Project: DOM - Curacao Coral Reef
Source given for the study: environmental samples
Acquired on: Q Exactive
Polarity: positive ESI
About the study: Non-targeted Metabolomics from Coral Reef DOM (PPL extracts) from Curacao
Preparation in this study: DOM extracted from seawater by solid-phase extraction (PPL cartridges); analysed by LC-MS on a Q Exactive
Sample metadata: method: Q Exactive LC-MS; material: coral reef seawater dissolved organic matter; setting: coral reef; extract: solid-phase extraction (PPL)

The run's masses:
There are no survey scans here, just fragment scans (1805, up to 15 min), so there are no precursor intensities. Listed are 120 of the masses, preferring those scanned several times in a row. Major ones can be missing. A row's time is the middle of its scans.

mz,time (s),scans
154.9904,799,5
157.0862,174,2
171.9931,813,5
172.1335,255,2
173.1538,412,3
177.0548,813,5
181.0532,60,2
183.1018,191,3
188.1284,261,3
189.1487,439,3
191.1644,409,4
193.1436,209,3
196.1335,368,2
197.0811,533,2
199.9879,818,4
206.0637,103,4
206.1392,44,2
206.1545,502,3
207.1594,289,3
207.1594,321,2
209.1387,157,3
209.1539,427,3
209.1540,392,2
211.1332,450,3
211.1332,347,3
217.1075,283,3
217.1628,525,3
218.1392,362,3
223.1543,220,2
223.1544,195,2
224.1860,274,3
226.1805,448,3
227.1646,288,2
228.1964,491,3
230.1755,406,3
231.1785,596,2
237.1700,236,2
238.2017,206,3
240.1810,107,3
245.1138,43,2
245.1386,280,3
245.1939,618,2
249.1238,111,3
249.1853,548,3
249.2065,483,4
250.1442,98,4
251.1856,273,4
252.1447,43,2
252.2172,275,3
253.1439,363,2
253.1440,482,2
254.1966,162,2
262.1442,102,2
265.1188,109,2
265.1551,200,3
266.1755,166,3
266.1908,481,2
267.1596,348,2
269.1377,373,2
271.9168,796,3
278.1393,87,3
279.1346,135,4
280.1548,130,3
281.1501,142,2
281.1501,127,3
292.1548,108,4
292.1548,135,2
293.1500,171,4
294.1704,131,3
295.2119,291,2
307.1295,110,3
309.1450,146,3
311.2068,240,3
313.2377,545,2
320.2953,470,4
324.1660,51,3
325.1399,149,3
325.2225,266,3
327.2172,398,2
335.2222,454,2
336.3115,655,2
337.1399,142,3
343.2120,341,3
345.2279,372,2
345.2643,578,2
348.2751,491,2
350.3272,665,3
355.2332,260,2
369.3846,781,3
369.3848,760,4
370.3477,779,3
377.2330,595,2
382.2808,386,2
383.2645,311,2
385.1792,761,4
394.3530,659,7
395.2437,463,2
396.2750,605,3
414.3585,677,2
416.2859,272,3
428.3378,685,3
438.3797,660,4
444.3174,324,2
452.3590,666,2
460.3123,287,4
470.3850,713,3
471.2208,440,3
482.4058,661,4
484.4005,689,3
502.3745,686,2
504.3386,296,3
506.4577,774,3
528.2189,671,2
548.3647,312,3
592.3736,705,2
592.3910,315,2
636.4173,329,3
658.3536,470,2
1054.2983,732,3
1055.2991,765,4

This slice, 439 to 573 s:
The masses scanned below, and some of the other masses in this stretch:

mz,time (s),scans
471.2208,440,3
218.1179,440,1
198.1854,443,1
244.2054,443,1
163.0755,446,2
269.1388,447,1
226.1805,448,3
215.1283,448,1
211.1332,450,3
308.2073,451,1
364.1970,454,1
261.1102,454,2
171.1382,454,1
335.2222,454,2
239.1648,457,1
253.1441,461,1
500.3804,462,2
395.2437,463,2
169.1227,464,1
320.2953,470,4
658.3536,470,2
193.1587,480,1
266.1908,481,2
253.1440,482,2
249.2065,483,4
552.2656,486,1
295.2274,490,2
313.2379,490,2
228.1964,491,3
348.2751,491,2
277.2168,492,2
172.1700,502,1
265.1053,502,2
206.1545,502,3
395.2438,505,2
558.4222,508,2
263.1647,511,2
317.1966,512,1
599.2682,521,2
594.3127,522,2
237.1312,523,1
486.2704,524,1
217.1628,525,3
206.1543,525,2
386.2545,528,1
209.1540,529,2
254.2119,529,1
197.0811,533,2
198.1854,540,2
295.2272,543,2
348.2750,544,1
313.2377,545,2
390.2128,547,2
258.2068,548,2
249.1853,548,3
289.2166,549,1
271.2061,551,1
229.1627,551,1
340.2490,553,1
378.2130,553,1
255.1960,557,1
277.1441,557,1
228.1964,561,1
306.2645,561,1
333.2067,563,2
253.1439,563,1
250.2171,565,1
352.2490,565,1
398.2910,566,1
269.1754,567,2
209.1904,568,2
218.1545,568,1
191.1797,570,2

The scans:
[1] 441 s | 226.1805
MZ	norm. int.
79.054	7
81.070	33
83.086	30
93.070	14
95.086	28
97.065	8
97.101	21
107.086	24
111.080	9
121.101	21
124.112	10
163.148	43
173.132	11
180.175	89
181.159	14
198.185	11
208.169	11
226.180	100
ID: Level 3: related to the [M+H-H2O]+ ion of Brassylic acid, O=C(O)CCCCCCCCCCCC(=O)O, with +HN -O (-0.9840 Da). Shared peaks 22, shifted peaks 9. That gives C13H24NO2+. Likely change: O replaced by NH (such as acid to amide). The formula is firmer than the structure.
Assigned peaks:
m/z 226.180 C13H24NO2+ (precursor)
m/z 208.169 C13H22NO+ (H2O lost)
m/z 181.159 C12H21O+ (CH3NO lost)
m/z 180.175 C12H22N+ (CH2O2 lost)
m/z 173.132 C13H17+ (2 H2O + NH3 lost)
m/z 163.148 C12H19+ (CH5NO2 lost)
m/z 124.112 C8H14N+
m/z 121.101 C9H13+
m/z 111.080 C7H11O+
m/z 107.086 C8H11+
m/z 97.101 C7H13+
m/z 97.065 C6H9O+
m/z 95.086 C7H11+
m/z 93.070 C7H9+
m/z 83.086 C6H11+
m/z 81.070 C6H9+
m/z 79.054 C6H7+

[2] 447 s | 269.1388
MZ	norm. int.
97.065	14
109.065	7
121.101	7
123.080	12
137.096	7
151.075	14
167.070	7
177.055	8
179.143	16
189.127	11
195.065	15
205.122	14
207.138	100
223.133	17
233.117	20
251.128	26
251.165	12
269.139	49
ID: Ion formula C14H21O5+; adduct and structure open. (p = 0.98).
Assigned peaks:
m/z 269.139 C14H21O5+ (precursor)
m/z 251.128 C14H19O4+ (H2O lost)
m/z 233.117 C14H17O3+ (2 H2O lost)
m/z 223.133 C13H19O3+ (CH2O2 lost)
m/z 207.138 C13H19O2+ (CH2O3 lost)
m/z 205.122 C13H17O2+ (CH2O2 + H2O lost)
m/z 195.065 C10H11O4+ (C4H10O lost)
m/z 189.127 C13H17O+ (CH4O4 lost)
m/z 179.143 C12H19O+ (C2H2O4 lost)
m/z 167.070 C9H11O3+
m/z 151.075 C9H11O2+
m/z 137.096 C9H13O+
m/z 123.080 C8H11O+
m/z 121.101 C9H13+
m/z 109.065 C7H9O+
m/z 97.065 C6H9O+

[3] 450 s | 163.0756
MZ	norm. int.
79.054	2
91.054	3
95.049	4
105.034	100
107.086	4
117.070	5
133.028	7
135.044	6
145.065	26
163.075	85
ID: Ion formula C10H11O2+; adduct and structure open. (p = 1.00).
Assigned peaks:
m/z 163.075 C10H11O2+ (precursor)
m/z 145.065 C10H9O+ (H2O lost)
m/z 135.044 C8H7O2+ (C2H4 lost)
m/z 133.028 C8H5O2+ (C2H6 lost)
m/z 117.070 C9H9+ (CH2O2 lost)
m/z 107.086 C8H11+ (C2O2 lost)
m/z 105.034 C7H5O+ (C3H6O lost)
m/z 95.049 C6H7O+ (C4H4O lost)

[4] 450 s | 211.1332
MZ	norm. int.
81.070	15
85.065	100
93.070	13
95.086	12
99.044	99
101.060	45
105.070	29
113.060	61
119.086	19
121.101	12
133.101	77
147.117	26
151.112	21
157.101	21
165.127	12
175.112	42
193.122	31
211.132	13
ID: Ion formula C12H19O3+; adduct and structure open. (p = 1.00).
Assigned peaks:
m/z 211.132 C12H19O3+ (precursor)
m/z 193.122 C12H17O2+ (H2O lost)
m/z 175.112 C12H15O+ (2 H2O lost)
m/z 165.127 C11H17O+ (CH2O2 lost)
m/z 157.101 C12H13+ (3 H2O lost)
m/z 151.112 C10H15O+ (C2H4O2 lost)
m/z 147.117 C11H15+ (CH2O2 + H2O lost)
m/z 133.101 C10H13+ (C2H6O3 lost)
m/z 121.101 C9H13+ (C3H6O3 lost)
m/z 119.086 C9H11+ (C3H8O3 lost)
m/z 113.060 C6H9O2+ (C6H10O lost)
m/z 105.070 C8H9+
m/z 101.060 C5H9O2+
m/z 99.044 C5H7O2+
m/z 95.086 C7H11+
m/z 93.070 C7H9+
m/z 85.065 C5H9O+
m/z 81.070 C6H9+

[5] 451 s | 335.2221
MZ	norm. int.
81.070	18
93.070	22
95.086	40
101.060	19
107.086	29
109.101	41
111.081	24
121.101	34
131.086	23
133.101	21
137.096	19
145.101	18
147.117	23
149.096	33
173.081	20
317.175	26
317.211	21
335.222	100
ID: Ion formula C20H31O4+; adduct and structure open. (p = 1.00).
Assigned peaks:
m/z 335.222 C20H31O4+ (precursor)
m/z 317.211 C20H29O3+ (H2O lost)
m/z 173.081 C8H13O4+
m/z 149.096 C10H13O+
m/z 147.117 C11H15+
m/z 145.101 C11H13+
m/z 137.096 C9H13O+
m/z 133.101 C10H13+
m/z 131.086 C10H11+
m/z 121.101 C9H13+
m/z 111.081 C7H11O+
m/z 109.101 C8H13+
m/z 107.086 C8H11+
m/z 101.060 C5H9O2+
m/z 95.086 C7H11+
m/z 93.070 C7H9+
m/z 81.070 C6H9+

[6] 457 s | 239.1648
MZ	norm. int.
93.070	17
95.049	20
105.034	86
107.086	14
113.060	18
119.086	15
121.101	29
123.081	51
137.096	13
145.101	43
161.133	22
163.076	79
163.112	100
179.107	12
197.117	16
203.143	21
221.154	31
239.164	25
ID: Ion formula C14H23O3+; adduct and structure open. (p = 1.00).
Assigned peaks:
m/z 239.164 C14H23O3+ (precursor)
m/z 221.154 C14H21O2+ (H2O lost)
m/z 203.143 C14H19O+ (2 H2O lost)
m/z 197.117 C11H17O3+ (C3H6 lost)
m/z 179.107 C11H15O2+ (C3H8O lost)
m/z 163.112 C11H15O+ (C3H8O2 lost)
m/z 161.133 C12H17+ (C2H6O3 lost)
m/z 145.101 C11H13+
m/z 137.096 C9H13O+
m/z 123.081 C8H11O+
m/z 121.101 C9H13+
m/z 119.086 C9H11+
m/z 113.060 C6H9O2+
m/z 107.086 C8H11+
m/z 105.034 C7H5O+
m/z 95.049 C6H7O+
m/z 93.070 C7H9+

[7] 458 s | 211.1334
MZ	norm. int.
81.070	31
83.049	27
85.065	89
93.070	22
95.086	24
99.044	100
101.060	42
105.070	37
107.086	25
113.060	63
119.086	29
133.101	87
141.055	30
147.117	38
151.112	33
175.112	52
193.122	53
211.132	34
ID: Ion formula C12H19O3+; adduct and structure open. (p = 1.00).
Assigned peaks:
m/z 211.132 C12H19O3+ (precursor)
m/z 193.122 C12H17O2+ (H2O lost)
m/z 175.112 C12H15O+ (2 H2O lost)
m/z 151.112 C10H15O+ (C2H4O2 lost)
m/z 147.117 C11H15+ (CH2O2 + H2O lost)
m/z 141.055 C7H9O3+ (C5H10 lost)
m/z 133.101 C10H13+ (C2H6O3 lost)
m/z 119.086 C9H11+ (C3H8O3 lost)
m/z 113.060 C6H9O2+ (C6H10O lost)
m/z 107.086 C8H11+
m/z 105.070 C8H9+
m/z 101.060 C5H9O2+
m/z 99.044 C5H7O2+
m/z 95.086 C7H11+
m/z 93.070 C7H9+
m/z 85.065 C5H9O+
m/z 83.049 C5H7O+
m/z 81.070 C6H9+

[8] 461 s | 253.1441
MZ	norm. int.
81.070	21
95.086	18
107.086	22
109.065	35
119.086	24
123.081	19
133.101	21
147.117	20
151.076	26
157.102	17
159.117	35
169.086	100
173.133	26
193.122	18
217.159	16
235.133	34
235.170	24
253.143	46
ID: Ion formula C14H21O4+; adduct and structure open. (p = 0.98).
Assigned peaks:
m/z 253.143 C14H21O4+ (precursor)
m/z 235.133 C14H19O3+ (H2O lost)
m/z 193.122 C12H17O2+ (C2H4O2 lost)
m/z 173.133 C13H17+ (CH4O4 lost)
m/z 169.086 C9H13O3+ (C5H8O lost)
m/z 159.117 C12H15+ (C2H6O4 lost)
m/z 157.102 C12H13+
m/z 151.076 C9H11O2+
m/z 147.117 C11H15+
m/z 133.101 C10H13+
m/z 123.081 C8H11O+
m/z 119.086 C9H11+
m/z 109.065 C7H9O+
m/z 107.086 C8H11+
m/z 95.086 C7H11+
m/z 81.070 C6H9+

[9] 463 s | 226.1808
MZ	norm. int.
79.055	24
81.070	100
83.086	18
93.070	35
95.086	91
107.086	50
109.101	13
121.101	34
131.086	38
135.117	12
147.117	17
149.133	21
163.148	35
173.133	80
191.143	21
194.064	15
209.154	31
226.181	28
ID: Ion formula C13H24NO2+; adduct and structure open. (p = 1.00).
Assigned peaks:
m/z 226.181 C13H24NO2+ (precursor)
m/z 209.154 C13H21O2+ (NH3 lost)
m/z 191.143 C13H19O+ (H2O + NH3 lost)
m/z 173.133 C13H17+ (2 H2O + NH3 lost)
m/z 163.148 C12H19+ (CH5NO2 lost)
m/z 149.133 C11H17+ (C2H7NO2 lost)
m/z 147.117 C11H15+
m/z 135.117 C10H15+ (C3H9NO2 lost)
m/z 131.086 C10H11+
m/z 121.101 C9H13+
m/z 109.101 C8H13+
m/z 107.086 C8H11+
m/z 95.086 C7H11+
m/z 93.070 C7H9+
m/z 83.086 C6H11+
m/z 81.070 C6H9+
m/z 79.055 C6H7+

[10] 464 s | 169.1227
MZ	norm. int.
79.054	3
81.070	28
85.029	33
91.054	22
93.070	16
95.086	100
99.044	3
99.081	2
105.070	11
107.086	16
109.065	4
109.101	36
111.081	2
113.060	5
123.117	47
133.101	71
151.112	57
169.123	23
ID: Ion formula C10H17O2+; adduct and structure open. (p = 1.00). Class: Lactones.
Assigned peaks:
m/z 169.123 C10H17O2+ (precursor)
m/z 151.112 C10H15O+ (H2O lost)
m/z 133.101 C10H13+ (2 H2O lost)
m/z 123.117 C9H15+ (CH2O2 lost)
m/z 113.060 C6H9O2+ (C4H8 lost)
m/z 109.101 C8H13+ (C2H4O2 lost)
m/z 109.065 C7H9O+ (C3H8O lost)
m/z 107.086 C8H11+ (C2H6O2 lost)
m/z 105.070 C8H9+
m/z 95.086 C7H11+ (C3H6O2 lost)
m/z 93.070 C7H9+ (C3H8O2 lost)
m/z 91.054 C7H7+
m/z 85.029 C4H5O2+ (C6H12 lost)
m/z 81.070 C6H9+ (C4H8O2 lost)

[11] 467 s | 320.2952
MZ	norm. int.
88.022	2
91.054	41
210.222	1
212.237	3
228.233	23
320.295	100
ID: Ion C21H38NO+, likely [M]+ of C21H38NO; structure open. (p = 0.92). Class: Benzene and substituted derivatives.
Assigned peaks:
m/z 320.295 C21H38NO+ (precursor)
m/z 228.233 C14H30NO+ (C7H8 lost)
m/z 212.237 C14H30N+
m/z 91.054 C7H7+
Possible structures for C21H38NO [M]+ (probability):
benzyl-(12-hydroxydodecyl)-dimethylazanium, C[N+](C)(CCCCCCCCCCCCO)Cc1ccccc1 0.48
benzyl-(2-hydroxydodecyl)-dimethylazanium, CCCCCCCCCCC(O)C[N+](C)(C)Cc1ccccc1 0.12
benzyl-(11-hydroxydodecyl)-dimethylazanium, CC(O)CCCCCCCCCC[N+](C)(C)Cc1ccccc1 0.10
other 0.30

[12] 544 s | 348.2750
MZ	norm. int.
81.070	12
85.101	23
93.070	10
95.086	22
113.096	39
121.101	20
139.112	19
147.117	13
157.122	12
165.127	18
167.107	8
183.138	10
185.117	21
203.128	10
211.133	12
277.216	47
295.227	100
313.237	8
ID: A weak lead: FA 18:1;O3, C18H34O5, [M+NH4]+. (p = 0.58).
Assigned peaks:
m/z 313.237 C18H33O4+ (H2O + NH3 lost)
m/z 295.227 C18H31O3+ (2 H2O + NH3 lost)
m/z 277.216 C18H29O2+
m/z 203.128 C10H19O4+
m/z 185.117 C10H17O3+
m/z 183.138 C11H19O2+
m/z 167.107 C10H15O2+
m/z 165.127 C11H17O+
m/z 157.122 C9H17O2+
m/z 147.117 C11H15+
m/z 139.112 C9H15O+
m/z 121.101 C9H13+
m/z 113.096 C7H13O+
m/z 95.086 C7H11+
m/z 93.070 C7H9+
m/z 85.101 C6H13+
m/z 81.070 C6H9+

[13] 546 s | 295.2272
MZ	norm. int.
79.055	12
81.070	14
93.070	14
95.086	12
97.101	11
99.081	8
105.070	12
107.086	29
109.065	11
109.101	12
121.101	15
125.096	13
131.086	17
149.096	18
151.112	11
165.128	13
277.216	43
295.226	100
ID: Elutes with scan 12, and the two masses fit one molecule, C18H34O5, as [M+NH4]+ there and [M+H-2H2O]+ here. That would make the ion C18H31O3+.
Assigned peaks:
m/z 295.226 C18H31O3+ (precursor)
m/z 277.216 C18H29O2+ (H2O lost)
m/z 165.128 C11H17O+
m/z 151.112 C10H15O+
m/z 149.096 C10H13O+
m/z 131.086 C10H11+
m/z 125.096 C8H13O+
m/z 121.101 C9H13+
m/z 109.101 C8H13+
m/z 109.065 C7H9O+
m/z 107.086 C8H11+
m/z 105.070 C8H9+
m/z 99.081 C6H11O+
m/z 97.101 C7H13+
m/z 95.086 C7H11+
m/z 93.070 C7H9+
m/z 81.070 C6H9+
m/z 79.055 C6H7+

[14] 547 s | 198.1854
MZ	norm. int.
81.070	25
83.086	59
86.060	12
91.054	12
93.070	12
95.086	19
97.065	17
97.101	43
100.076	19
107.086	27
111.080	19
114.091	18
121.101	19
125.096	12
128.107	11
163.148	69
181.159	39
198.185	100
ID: Level 3: related to the [M+H-H2O]+ ion of 3-hydroxylauric acid, CCCCCCCCCC(O)CC(=O)O, with +HN -O (-0.9840 Da). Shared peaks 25, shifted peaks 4. Ion formula C12H24NO+. Most simply O replaced by NH (such as acid to amide), position undetermined.
Assigned peaks:
m/z 198.185 C12H24NO+ (precursor)
m/z 181.159 C12H21O+ (NH3 lost)
m/z 163.148 C12H19+ (H2O + NH3 lost)
m/z 128.107 C7H14NO+ (C5H10 lost)
m/z 125.096 C8H13O+ (C4H11N lost)
m/z 121.101 C9H13+
m/z 114.091 C6H12NO+ (C6H12 lost)
m/z 111.080 C7H11O+ (C5H13N lost)
m/z 107.086 C8H11+
m/z 100.076 C5H10NO+ (C7H14 lost)
m/z 97.101 C7H13+
m/z 97.065 C6H9O+
m/z 95.086 C7H11+
m/z 93.070 C7H9+
m/z 86.060 C4H8NO+
m/z 83.086 C6H11+
m/z 81.070 C6H9+

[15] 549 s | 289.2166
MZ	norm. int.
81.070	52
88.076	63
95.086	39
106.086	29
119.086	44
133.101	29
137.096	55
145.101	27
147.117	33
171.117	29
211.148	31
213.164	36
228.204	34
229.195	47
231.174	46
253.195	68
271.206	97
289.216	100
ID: Ion formula C19H29O2+; adduct and structure open. (p = 1.00).
Assigned peaks:
m/z 289.216 C19H29O2+ (precursor)
m/z 271.206 C19H27O+ (H2O lost)
m/z 253.195 C19H25+ (2 H2O lost)
m/z 231.174 C16H23O+ (C3H6O lost)
m/z 229.195 C17H25+ (C2H4O2 lost)
m/z 213.164 C16H21+ (C3H8O2 lost)
m/z 211.148 C16H19+
m/z 171.117 C13H15+
m/z 147.117 C11H15+
m/z 145.101 C11H13+
m/z 137.096 C9H13O+
m/z 133.101 C10H13+
m/z 119.086 C9H11+
m/z 95.086 C7H11+
m/z 81.070 C6H9+

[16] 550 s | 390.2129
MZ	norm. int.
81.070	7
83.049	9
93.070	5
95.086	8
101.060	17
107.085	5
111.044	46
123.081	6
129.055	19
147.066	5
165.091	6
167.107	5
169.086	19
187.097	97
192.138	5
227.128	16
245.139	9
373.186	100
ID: Ion formula C18H32NO8+; adduct and structure open. (p = 1.00).
Assigned peaks:
m/z 373.186 C18H29O8+ (NH3 lost)
m/z 245.139 C12H21O5+
m/z 227.128 C12H19O4+
m/z 192.138 C12H18NO+
m/z 187.097 C9H15O4+
m/z 169.086 C9H13O3+
m/z 167.107 C10H15O2+
m/z 165.091 C10H13O2+
m/z 147.066 C6H11O4+
m/z 129.055 C6H9O3+
m/z 123.081 C8H11O+
m/z 111.044 C6H7O2+
m/z 107.085 C8H11+
m/z 101.060 C5H9O2+
m/z 95.086 C7H11+
m/z 93.070 C7H9+
m/z 83.049 C5H7O+
m/z 81.070 C6H9+

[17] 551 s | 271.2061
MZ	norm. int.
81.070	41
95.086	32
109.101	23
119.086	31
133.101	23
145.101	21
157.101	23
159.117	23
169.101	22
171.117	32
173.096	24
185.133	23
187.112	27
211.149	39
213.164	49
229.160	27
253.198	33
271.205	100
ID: Ion formula C19H27O+; adduct and structure open. (p = 1.00).
Assigned peaks:
m/z 271.205 C19H27O+ (precursor)
m/z 229.160 C16H21O+ (C3H6 lost)
m/z 213.164 C16H21+ (C3H6O lost)
m/z 211.149 C16H19+ (C3H8O lost)
m/z 187.112 C13H15O+ (C6H12 lost)
m/z 185.133 C14H17+ (C5H10O lost)
m/z 173.096 C12H13O+ (C7H14 lost)
m/z 171.117 C13H15+
m/z 169.101 C13H13+
m/z 159.117 C12H15+
m/z 157.101 C12H13+
m/z 145.101 C11H13+
m/z 133.101 C10H13+
m/z 119.086 C9H11+
m/z 109.101 C8H13+
m/z 95.086 C7H11+
m/z 81.070 C6H9+

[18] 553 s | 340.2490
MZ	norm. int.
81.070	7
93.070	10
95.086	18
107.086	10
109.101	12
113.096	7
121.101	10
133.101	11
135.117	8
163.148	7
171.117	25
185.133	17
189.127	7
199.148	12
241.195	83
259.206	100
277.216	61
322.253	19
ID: Ion C19H34NO4+, likely [M+NH4]+ of C19H30O4; structure open. (p = 0.99).
Assigned peaks:
m/z 277.216 C18H29O2+ (CH5NO2 lost)
m/z 259.206 C18H27O+
m/z 241.195 C18H25+
m/z 185.133 C14H17+
m/z 171.117 C13H15+
m/z 163.148 C12H19+
m/z 135.117 C10H15+
m/z 133.101 C10H13+
m/z 121.101 C9H13+
m/z 113.096 C7H13O+
m/z 109.101 C8H13+
m/z 107.086 C8H11+
m/z 95.086 C7H11+
m/z 93.070 C7H9+
m/z 81.070 C6H9+

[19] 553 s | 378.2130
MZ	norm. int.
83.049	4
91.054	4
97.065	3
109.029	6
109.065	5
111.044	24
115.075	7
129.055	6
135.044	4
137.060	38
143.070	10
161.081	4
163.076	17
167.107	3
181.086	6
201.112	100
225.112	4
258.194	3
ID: Ion C17H32NO8+, likely [M+NH4]+ of C17H28O8; structure open. (p = 0.94).
Assigned peaks:
m/z 201.112 C10H17O4+
m/z 181.086 C10H13O3+
m/z 163.076 C10H11O2+
m/z 143.070 C7H11O3+
m/z 137.060 C8H9O2+
m/z 135.044 C8H7O2+
m/z 129.055 C6H9O3+
m/z 115.075 C6H11O2+
m/z 111.044 C6H7O2+
m/z 109.065 C7H9O+
m/z 109.029 C6H5O2+

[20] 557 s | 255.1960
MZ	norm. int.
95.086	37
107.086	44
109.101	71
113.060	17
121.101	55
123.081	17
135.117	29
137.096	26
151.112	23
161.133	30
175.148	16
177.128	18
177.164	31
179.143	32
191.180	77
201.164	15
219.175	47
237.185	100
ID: Ion formula C15H27O3+; adduct and structure open. (p = 1.00).
Assigned peaks:
m/z 237.185 C15H25O2+ (H2O lost)
m/z 219.175 C15H23O+ (2 H2O lost)
m/z 201.164 C15H21+ (3 H2O lost)
m/z 191.180 C14H23+ (CH2O2 + H2O lost)
m/z 179.143 C12H19O+ (C3H8O2 lost)
m/z 177.164 C13H21+ (C2H6O3 lost)
m/z 177.128 C12H17O+
m/z 175.148 C13H19+
m/z 161.133 C12H17+
m/z 151.112 C10H15O+
m/z 137.096 C9H13O+
m/z 135.117 C10H15+
m/z 123.081 C8H11O+
m/z 121.101 C9H13+
m/z 113.060 C6H9O2+
m/z 109.101 C8H13+
m/z 107.086 C8H11+
m/z 95.086 C7H11+

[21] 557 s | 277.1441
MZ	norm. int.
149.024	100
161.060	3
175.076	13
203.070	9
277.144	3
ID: Ion C16H21O4+, likely [M+H]+ of C16H20O4; structure open. (p = 0.70).
Assigned peaks:
m/z 277.144 C16H21O4+ (precursor)
m/z 203.070 C12H11O3+ (C4H10O lost)
m/z 175.076 C11H11O2+
m/z 149.024 C8H5O3+

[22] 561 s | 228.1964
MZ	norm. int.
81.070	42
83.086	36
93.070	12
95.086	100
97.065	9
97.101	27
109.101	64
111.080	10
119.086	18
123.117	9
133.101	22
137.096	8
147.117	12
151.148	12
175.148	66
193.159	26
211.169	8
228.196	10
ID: Ion formula C13H26NO2+; adduct and structure open. (p = 1.00). Class: Fatty Acyls.
Assigned peaks:
m/z 228.196 C13H26NO2+ (precursor)
m/z 211.169 C13H23O2+ (NH3 lost)
m/z 193.159 C13H21O+ (H2O + NH3 lost)
m/z 175.148 C13H19+ (2 H2O + NH3 lost)
m/z 151.148 C11H19+ (C2H7NO2 lost)
m/z 147.117 C11H15+
m/z 133.101 C10H13+
m/z 123.117 C9H15+
m/z 119.086 C9H11+
m/z 111.080 C7H11O+
m/z 109.101 C8H13+
m/z 97.101 C7H13+
m/z 97.065 C6H9O+
m/z 95.086 C7H11+
m/z 93.070 C7H9+
m/z 83.086 C6H11+
m/z 81.070 C6H9+

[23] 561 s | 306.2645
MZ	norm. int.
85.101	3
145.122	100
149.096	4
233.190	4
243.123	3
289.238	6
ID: Best ion formula, uncertain: C16H36NO4+. (p = 0.78).
Assigned peaks:
m/z 289.238 C16H33O4+ (NH3 lost)
m/z 145.122 C8H17O2+

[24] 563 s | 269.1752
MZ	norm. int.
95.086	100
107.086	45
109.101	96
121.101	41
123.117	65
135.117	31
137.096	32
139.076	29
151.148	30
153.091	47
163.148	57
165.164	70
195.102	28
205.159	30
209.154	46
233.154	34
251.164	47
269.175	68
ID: Ion formula C15H25O4+; adduct and structure open. (p = 1.00).
Assigned peaks:
m/z 269.175 C15H25O4+ (precursor)
m/z 251.164 C15H23O3+ (H2O lost)
m/z 233.154 C15H21O2+ (2 H2O lost)
m/z 209.154 C13H21O2+ (C2H4O2 lost)
m/z 205.159 C14H21O+ (CH2O2 + H2O lost)
m/z 195.102 C11H15O3+ (C4H10O lost)
m/z 165.164 C12H21+
m/z 163.148 C12H19+
m/z 153.091 C9H13O2+
m/z 151.148 C11H19+
m/z 139.076 C8H11O2+
m/z 137.096 C9H13O+
m/z 135.117 C10H15+
m/z 123.117 C9H15+
m/z 121.101 C9H13+
m/z 109.101 C8H13+
m/z 107.086 C8H11+
m/z 95.086 C7H11+

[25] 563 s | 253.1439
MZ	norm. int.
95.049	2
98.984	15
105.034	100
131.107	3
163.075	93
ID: Ion C14H21O4+, likely [M+H]+ of C14H20O4; structure open. (p = 0.98). Class: Benzene and substituted derivatives.
Assigned peaks:
m/z 163.075 C10H11O2+ (C4H10O2 lost)
m/z 105.034 C7H5O+
Possible structures for C14H20O4 [M+H]+ (probability):
1-(1-methoxypropan-2-yloxy)propan-2-yl benzoate, COCC(C)OCC(C)OC(=O)c1ccccc1 0.09
3-(3-methoxypropoxy)propyl benzoate, COCCCOCCCOC(=O)c1ccccc1 0.07
2-(2-methoxypropoxy)propyl benzoate, COC(C)COC(C)COC(=O)c1ccccc1 0.05
other 0.79

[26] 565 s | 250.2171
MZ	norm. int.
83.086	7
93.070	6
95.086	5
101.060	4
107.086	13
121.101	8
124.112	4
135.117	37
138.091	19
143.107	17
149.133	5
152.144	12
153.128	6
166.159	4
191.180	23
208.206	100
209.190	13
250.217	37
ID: Ion formula C16H28NO+; adduct and structure open. (p = 0.99).
Assigned peaks:
m/z 250.217 C16H28NO+ (precursor)
m/z 209.190 C14H25O+ (C2H3N lost)
m/z 208.206 C14H26N+ (C2H2O lost)
m/z 191.180 C14H23+ (C2H5NO lost)
m/z 166.159 C11H20N+ (C5H8O lost)
m/z 153.128 C10H17O+ (C6H11N lost)
m/z 152.144 C10H18N+ (C6H10O lost)
m/z 149.133 C11H17+
m/z 138.091 C8H12NO+
m/z 135.117 C10H15+
m/z 124.112 C8H14N+
m/z 121.101 C9H13+
m/z 107.086 C8H11+
m/z 95.086 C7H11+
m/z 93.070 C7H9+
m/z 83.086 C6H11+

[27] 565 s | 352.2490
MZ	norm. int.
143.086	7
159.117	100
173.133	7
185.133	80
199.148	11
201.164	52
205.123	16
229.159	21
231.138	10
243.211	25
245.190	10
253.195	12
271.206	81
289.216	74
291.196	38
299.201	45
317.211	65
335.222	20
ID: Ion C20H34NO4+, likely [M+NH4]+ of C20H30O4; structure open. (p = 0.99).
Assigned peaks:
m/z 335.222 C20H31O4+ (NH3 lost)
m/z 317.211 C20H29O3+ (H2O + NH3 lost)
m/z 299.201 C20H27O2+ (2 H2O + NH3 lost)
m/z 291.196 C18H27O3+ (C2H7NO lost)
m/z 289.216 C19H29O2+ (CH5NO2 lost)
m/z 271.206 C19H27O+
m/z 253.195 C19H25+
m/z 245.190 C17H25O+
m/z 243.211 C18H27+
m/z 205.123 C13H17O2+
m/z 201.164 C15H21+
m/z 185.133 C14H17+
m/z 173.133 C13H17+
m/z 159.117 C12H15+
m/z 143.086 C11H11+

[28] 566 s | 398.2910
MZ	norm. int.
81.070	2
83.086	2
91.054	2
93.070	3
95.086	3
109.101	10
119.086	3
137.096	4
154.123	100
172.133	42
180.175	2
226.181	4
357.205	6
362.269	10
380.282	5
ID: Ion C22H40NO5+, likely [M+H]+ of C22H39NO5; structure open. (p = 0.98). Class: Fatty Acyls.
Assigned peaks:
m/z 362.269 C22H36NO3+ (2 H2O lost)
m/z 172.133 C9H18NO2+
m/z 154.123 C9H16NO+
m/z 109.101 C8H13+
Possible structures for C22H39NO5 [M+H]+ (probability):
O=C(O)CCCCCCCCCCCC(=O)NCC1(CC(=O)O)CCCCC1 (in silico) 0.10
other 0.90

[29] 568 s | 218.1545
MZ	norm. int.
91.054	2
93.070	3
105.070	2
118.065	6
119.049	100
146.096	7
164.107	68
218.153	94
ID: Ion C14H20NO+, likely [M+H]+ of C14H19NO; structure open. (p = 0.98). Class: Benzene and substituted derivatives.
Assigned peaks:
m/z 218.153 C14H20NO+ (precursor)
m/z 164.107 C10H14NO+ (C4H6 lost)
m/z 146.096 C10H12N+ (C4H8O lost)
m/z 119.049 C8H7O+ (C6H13N lost)
m/z 118.065 C8H8N+

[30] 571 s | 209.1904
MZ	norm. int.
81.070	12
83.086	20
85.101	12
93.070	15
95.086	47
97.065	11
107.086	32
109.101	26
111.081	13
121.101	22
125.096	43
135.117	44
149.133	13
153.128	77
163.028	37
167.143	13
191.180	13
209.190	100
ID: Ion formula C14H25O+; adduct and structure open. (p = 1.00).
Assigned peaks:
m/z 209.190 C14H25O+ (precursor)
m/z 191.180 C14H23+ (H2O lost)
m/z 167.143 C11H19O+ (C3H6 lost)
m/z 153.128 C10H17O+ (C4H8 lost)
m/z 149.133 C11H17+ (C3H8O lost)
m/z 135.117 C10H15+ (C4H10O lost)
m/z 125.096 C8H13O+ (C6H12 lost)
m/z 121.101 C9H13+ (C5H12O lost)
m/z 111.081 C7H11O+ (C7H14 lost)
m/z 109.101 C8H13+
m/z 107.086 C8H11+
m/z 97.065 C6H9O+
m/z 95.086 C7H11+
m/z 93.070 C7H9+
m/z 85.101 C6H13+
m/z 83.086 C6H11+
m/z 81.070 C6H9+

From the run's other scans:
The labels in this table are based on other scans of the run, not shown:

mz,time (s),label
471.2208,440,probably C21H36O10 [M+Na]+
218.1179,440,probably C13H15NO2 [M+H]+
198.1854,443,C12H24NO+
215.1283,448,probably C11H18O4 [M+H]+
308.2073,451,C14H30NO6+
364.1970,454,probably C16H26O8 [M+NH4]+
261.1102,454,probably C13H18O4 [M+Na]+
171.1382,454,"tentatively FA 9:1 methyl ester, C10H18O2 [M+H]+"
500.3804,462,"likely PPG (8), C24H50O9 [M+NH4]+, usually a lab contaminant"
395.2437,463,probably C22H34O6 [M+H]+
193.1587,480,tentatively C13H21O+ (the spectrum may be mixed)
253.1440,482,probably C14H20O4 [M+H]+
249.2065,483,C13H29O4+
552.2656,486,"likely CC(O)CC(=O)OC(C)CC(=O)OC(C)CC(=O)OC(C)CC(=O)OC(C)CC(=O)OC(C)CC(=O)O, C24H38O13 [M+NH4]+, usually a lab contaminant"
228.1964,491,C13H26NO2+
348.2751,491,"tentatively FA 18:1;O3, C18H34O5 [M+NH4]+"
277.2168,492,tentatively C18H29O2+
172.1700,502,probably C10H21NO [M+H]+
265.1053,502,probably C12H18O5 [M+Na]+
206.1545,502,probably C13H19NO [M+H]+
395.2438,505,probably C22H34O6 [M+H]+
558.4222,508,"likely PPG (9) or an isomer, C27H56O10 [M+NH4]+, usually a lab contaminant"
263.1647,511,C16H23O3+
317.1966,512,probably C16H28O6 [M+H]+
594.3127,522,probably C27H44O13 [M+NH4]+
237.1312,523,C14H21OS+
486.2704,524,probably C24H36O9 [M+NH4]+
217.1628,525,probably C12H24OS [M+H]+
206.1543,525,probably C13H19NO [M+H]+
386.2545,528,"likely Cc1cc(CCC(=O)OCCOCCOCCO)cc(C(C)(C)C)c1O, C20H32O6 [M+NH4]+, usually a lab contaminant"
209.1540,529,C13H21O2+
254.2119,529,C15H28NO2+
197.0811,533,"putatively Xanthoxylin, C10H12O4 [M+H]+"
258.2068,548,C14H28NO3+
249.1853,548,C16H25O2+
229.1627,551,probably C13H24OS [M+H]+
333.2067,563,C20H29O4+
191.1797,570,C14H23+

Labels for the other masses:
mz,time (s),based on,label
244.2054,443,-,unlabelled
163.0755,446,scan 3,C10H11O2+
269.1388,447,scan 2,C14H21O5+
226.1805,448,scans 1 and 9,C13H24NO2+
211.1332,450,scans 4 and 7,C12H19O3+
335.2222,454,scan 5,C20H31O4+
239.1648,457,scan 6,C14H23O3+
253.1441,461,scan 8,C14H21O4+
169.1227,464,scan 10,C10H17O2+
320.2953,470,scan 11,probably C21H38NO [M]+
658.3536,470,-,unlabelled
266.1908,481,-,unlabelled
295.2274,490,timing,probably [M+H-2H2O]+ of the molecule that gives 348.2751 (tentatively FA 18:1;O3)
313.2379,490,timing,probably [M+H-H2O]+ of the molecule that gives 348.2751 (tentatively FA 18:1;O3)
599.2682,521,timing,probably [M+Na]+ of the molecule that gives 594.3127 (C27H44O13)
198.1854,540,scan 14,C12H24NO+
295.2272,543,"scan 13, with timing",probably [M+H-2H2O]+ of the molecule that gives 348.2750 (tentatively FA 18:1;O3)
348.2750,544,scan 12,"tentatively FA 18:1;O3, C18H34O5 [M+NH4]+"
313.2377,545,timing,probably [M+H-H2O]+ of the molecule that gives 348.2750 (tentatively FA 18:1;O3)
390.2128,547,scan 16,C18H32NO8+
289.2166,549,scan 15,C19H29O2+
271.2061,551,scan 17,C19H27O+
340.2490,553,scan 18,probably C19H30O4 [M+NH4]+
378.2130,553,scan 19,probably C17H28O8 [M+NH4]+
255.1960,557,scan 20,C15H27O3+
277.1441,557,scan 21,probably C16H20O4 [M+H]+
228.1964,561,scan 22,C13H26NO2+
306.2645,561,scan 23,tentatively C16H36NO4+
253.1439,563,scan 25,probably C14H20O4 [M+H]+
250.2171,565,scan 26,C16H28NO+
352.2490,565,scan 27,probably C20H30O4 [M+NH4]+
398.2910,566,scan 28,probably C22H39NO5 [M+H]+
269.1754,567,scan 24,C15H25O4+
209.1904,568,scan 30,C14H25O+
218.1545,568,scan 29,probably C14H19NO [M+H]+

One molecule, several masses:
- At 491 s, 3 masses probably come from one molecule, tentatively FA 18:1;O3 (C18H34O5): 348.2751 [M+NH4]+, 313.2379 [M+H-H2O]+ and 295.2274 [M+H-2H2O]+.
- At 522 s, 2 masses probably come from one molecule, C27H44O13: 594.3127 [M+NH4]+ and 599.2682 [M+Na]+.
- At 544 s, 3 masses probably come from one molecule, tentatively FA 18:1;O3 (C18H34O5): 348.2750 [M+NH4]+, 313.2377 [M+H-H2O]+ and 295.2272 [M+H-2H2O]+.